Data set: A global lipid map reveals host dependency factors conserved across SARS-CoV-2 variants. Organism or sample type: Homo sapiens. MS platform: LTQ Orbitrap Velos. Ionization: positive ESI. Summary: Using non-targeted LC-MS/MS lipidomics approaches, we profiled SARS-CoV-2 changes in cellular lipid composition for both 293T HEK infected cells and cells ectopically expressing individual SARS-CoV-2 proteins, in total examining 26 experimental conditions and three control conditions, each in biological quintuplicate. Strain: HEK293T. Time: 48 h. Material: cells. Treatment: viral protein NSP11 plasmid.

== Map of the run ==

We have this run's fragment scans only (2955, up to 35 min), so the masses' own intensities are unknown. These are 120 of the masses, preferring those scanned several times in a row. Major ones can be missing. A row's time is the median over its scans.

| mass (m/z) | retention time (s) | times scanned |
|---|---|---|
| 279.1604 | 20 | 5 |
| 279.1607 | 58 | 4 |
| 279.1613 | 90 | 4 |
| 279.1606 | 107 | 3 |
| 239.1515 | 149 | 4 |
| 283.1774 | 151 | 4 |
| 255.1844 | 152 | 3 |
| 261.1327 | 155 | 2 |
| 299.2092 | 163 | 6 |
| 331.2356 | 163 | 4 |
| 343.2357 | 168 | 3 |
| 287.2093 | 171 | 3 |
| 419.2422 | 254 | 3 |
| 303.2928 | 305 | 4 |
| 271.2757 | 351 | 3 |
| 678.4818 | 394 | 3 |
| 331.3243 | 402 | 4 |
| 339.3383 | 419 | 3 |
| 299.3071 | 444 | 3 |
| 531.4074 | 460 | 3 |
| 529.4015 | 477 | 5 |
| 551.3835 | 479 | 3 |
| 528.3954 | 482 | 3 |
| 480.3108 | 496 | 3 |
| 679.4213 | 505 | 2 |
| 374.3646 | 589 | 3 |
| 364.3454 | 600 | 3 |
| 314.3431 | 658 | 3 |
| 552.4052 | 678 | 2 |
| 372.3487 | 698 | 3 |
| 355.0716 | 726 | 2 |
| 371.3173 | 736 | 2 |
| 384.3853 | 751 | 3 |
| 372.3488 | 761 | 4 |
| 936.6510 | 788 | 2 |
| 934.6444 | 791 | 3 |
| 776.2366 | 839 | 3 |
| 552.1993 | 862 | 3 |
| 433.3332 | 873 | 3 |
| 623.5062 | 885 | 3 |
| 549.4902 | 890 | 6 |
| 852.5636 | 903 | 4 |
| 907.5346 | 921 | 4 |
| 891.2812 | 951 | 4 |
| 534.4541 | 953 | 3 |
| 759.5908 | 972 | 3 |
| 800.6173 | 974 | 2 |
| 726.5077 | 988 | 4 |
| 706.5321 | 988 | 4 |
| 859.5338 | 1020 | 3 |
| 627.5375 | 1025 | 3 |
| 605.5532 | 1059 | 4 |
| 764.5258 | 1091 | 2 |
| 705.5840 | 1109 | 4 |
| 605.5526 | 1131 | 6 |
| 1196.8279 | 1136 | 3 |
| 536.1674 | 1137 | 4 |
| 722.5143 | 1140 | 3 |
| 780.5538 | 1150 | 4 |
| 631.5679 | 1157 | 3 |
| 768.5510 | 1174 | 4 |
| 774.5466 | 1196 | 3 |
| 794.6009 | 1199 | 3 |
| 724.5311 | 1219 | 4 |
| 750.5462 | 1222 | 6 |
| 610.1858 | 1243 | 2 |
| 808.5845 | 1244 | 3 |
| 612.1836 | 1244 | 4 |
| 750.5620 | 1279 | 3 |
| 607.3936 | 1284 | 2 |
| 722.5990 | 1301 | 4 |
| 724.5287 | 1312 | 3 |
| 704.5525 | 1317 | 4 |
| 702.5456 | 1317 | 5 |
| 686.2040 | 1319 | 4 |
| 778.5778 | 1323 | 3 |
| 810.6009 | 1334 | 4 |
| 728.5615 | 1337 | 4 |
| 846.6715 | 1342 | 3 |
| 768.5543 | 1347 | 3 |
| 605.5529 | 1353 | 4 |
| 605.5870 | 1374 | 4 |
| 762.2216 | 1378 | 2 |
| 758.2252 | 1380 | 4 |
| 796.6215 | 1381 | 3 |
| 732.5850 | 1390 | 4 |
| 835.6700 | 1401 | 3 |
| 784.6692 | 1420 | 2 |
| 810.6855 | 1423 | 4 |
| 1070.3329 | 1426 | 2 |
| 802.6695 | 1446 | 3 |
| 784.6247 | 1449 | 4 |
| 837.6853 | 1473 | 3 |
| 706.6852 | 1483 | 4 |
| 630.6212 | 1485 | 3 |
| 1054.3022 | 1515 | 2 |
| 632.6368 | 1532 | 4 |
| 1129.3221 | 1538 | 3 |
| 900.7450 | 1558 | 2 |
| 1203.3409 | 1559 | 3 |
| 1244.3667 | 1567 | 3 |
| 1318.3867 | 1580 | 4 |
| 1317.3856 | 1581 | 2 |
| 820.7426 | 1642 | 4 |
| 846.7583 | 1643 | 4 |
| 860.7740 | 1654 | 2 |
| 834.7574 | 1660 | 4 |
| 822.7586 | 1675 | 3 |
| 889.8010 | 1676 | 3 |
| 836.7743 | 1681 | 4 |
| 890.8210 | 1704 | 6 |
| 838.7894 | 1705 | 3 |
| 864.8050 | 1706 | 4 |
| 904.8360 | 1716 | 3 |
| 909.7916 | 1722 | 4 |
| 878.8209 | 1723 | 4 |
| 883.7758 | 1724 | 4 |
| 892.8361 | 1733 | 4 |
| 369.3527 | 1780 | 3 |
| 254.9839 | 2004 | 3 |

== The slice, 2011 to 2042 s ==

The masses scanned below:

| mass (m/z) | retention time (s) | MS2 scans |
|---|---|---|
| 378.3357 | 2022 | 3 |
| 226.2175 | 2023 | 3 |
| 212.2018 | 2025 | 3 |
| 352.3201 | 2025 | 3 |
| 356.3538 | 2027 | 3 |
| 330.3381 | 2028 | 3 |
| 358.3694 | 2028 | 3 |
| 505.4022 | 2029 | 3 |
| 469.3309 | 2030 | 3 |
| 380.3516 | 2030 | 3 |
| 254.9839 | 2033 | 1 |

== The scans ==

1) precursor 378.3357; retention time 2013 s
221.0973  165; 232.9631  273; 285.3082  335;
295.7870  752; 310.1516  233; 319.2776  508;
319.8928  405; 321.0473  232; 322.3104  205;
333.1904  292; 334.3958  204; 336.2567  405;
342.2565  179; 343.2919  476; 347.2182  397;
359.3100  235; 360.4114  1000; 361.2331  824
The ion is C22H45NNaO2+. This ion alone may not settle the call. Much of the strong signal is not assigned to this ion.

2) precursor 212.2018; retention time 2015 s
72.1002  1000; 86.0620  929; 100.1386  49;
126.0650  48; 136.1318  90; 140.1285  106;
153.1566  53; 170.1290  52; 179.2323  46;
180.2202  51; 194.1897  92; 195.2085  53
Best ion formula, uncertain: C13H26NO+. Much of the strong signal is not assigned to this ion.

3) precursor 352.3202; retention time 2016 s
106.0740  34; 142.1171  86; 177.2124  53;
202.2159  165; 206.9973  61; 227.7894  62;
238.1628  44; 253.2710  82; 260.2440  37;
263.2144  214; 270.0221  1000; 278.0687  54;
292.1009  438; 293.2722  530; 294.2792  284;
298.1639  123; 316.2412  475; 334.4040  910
Best ion formula, uncertain: C20H43NNaO2+. This ion alone may not settle the call. Much of the strong signal is not assigned to this ion.

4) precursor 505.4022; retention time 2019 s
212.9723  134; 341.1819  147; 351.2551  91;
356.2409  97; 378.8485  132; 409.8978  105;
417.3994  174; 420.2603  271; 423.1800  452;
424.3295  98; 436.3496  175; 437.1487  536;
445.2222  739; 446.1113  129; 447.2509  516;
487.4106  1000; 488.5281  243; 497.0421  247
Best ion formula, uncertain: C30H53N2O4+. This scan alone may not settle the call. Much of the strong signal is not assigned to this ion.

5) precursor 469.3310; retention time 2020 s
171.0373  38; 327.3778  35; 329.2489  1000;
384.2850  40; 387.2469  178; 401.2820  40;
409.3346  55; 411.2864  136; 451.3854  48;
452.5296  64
C28H46NaO4+; most likely C28H46O4 as [M+Na]+. No structure assigned. This scan alone may not settle the call.
Peak assignments:
329.2489 = C22H33O2+
409.3346 = C25H45O4+ (C3HNa lost)

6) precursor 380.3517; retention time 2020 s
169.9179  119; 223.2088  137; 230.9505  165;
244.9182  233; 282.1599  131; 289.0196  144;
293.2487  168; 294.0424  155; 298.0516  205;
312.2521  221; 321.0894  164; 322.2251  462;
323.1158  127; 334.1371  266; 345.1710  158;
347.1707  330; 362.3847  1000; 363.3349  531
Best ion formula, uncertain: C22H47NNaO2+. This ion alone may not settle the call. Much of the strong signal is not assigned to this ion.

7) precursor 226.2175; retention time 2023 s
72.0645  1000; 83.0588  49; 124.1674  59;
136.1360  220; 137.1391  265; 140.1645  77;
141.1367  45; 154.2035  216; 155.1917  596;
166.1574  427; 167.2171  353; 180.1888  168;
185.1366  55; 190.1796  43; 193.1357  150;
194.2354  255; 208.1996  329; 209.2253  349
Best ion formula, uncertain: C14H28NO+. This scan alone may not settle the call. Much of the strong signal is not assigned to this ion.

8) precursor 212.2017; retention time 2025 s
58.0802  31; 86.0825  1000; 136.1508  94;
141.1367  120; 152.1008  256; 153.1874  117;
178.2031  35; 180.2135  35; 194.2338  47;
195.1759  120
Best ion formula, uncertain: C13H26NO+. Much of the strong signal is not assigned to this ion.

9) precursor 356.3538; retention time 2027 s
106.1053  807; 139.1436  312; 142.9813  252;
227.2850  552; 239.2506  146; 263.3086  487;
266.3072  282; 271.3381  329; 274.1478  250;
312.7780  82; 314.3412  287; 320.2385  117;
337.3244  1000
The ion is C22H46NO2+.

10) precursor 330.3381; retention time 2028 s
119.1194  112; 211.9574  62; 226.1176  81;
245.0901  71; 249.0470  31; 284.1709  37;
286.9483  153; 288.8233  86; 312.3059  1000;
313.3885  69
Best ion formula, uncertain: C20H44NO2+. Much of the strong signal is not assigned to this ion.

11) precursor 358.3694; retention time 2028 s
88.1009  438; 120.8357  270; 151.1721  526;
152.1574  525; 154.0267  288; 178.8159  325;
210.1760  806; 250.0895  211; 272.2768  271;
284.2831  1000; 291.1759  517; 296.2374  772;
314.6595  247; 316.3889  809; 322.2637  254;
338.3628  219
Best ion formula, uncertain: C22H48NO2+.

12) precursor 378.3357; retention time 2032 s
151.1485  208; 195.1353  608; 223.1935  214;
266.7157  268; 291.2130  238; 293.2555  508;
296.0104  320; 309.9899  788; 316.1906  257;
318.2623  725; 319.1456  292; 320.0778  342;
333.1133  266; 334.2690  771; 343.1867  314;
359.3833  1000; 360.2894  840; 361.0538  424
Best ion formula, uncertain: C22H45NNaO2+. This ion alone may not settle the call. Much of the strong signal is not assigned to this ion.

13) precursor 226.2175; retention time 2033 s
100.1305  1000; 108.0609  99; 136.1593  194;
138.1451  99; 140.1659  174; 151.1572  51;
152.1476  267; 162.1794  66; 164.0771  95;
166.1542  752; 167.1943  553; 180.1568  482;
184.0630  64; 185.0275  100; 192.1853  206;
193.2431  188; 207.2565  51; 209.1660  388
Best ion formula, uncertain: C14H28NO+. This scan alone may not settle the call. Much of the strong signal is not assigned to this ion.

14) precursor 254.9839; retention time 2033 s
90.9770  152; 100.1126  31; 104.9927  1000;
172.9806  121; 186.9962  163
Likely salt cluster ion: C5H7O6Na4+.

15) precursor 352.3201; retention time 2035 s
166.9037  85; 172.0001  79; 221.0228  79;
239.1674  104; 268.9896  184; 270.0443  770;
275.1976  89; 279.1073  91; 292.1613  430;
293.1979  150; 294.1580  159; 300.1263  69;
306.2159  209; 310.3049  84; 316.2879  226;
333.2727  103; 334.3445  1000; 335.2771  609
Best ion formula, uncertain: C20H43NNaO2+. This ion alone may not settle the call. Much of the strong signal is not assigned to this ion.

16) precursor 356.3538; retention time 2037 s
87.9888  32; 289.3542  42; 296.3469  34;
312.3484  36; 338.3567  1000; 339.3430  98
The ion is C22H46NO2+. Much of the strong signal is not assigned to this ion.

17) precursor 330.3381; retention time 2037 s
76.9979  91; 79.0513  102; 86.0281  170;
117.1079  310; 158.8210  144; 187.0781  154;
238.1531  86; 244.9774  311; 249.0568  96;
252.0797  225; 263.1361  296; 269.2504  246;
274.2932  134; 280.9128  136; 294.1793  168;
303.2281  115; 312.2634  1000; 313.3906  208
Best ion formula, uncertain: C20H44NO2+. Much of the strong signal is not assigned to this ion.

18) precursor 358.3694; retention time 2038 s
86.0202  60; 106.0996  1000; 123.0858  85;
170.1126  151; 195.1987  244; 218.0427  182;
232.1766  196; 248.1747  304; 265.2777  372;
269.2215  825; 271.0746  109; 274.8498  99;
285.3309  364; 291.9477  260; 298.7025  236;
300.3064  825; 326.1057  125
The ion is C22H48NO2+.

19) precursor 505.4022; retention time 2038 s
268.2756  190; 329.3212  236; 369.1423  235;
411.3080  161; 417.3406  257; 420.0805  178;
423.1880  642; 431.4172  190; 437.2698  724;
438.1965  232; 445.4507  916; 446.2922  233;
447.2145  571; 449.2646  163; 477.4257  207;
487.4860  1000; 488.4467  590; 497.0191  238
Best ion formula, uncertain: C30H53N2O4+. This scan alone may not settle the call. Much of the strong signal is not assigned to this ion.

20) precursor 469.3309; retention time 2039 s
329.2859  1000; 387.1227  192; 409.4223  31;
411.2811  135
C28H46NaO4+; most likely C28H46O4 as [M+Na]+. No structure assigned. This scan alone may not settle the call.
Peak assignments:
329.2859 = C23H37O+

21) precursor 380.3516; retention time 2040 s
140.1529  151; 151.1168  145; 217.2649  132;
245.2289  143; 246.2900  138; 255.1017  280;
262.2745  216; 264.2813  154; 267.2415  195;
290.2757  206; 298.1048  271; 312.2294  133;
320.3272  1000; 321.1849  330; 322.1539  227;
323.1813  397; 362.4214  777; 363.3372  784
The ion is C22H47NNaO2+. This ion alone may not settle the call. Much of the strong signal is not assigned to this ion.

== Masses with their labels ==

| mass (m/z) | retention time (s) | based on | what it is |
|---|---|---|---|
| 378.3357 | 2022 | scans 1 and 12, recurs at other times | probably C22H45NNaO2+ (the spectrum may be mixed) (perhaps background, or a peak's tail) |
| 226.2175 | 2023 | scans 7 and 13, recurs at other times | tentatively C14H28NO+ (the spectrum may be mixed) (perhaps background, or a peak's tail) |
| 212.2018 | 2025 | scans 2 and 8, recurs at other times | tentatively C13H26NO+ (the spectrum may be mixed) (perhaps background, or a peak's tail) |
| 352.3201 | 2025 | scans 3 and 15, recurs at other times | tentatively C20H43NNaO2+ (the spectrum may be mixed) (perhaps background, or a peak's tail) |
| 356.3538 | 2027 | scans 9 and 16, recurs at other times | probably C22H46NO2+ (perhaps background, or a peak's tail) |
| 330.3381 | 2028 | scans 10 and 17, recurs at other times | tentatively C20H44NO2+ (the spectrum may be mixed) (perhaps background, or a peak's tail) |
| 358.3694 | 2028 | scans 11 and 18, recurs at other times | tentatively C22H48NO2+ (perhaps background, or a peak's tail) |
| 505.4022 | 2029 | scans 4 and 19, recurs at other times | tentatively C30H53N2O4+ (the spectrum may be mixed) (perhaps background, or a peak's tail) |
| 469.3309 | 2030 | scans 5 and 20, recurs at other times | probably C28H46O4 [M+Na]+ (perhaps background, or a peak's tail) |
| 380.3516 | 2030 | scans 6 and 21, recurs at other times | tentatively C22H47NNaO2+ (the spectrum may be mixed) (perhaps background, or a peak's tail) |
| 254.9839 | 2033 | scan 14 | probably a salt cluster ion |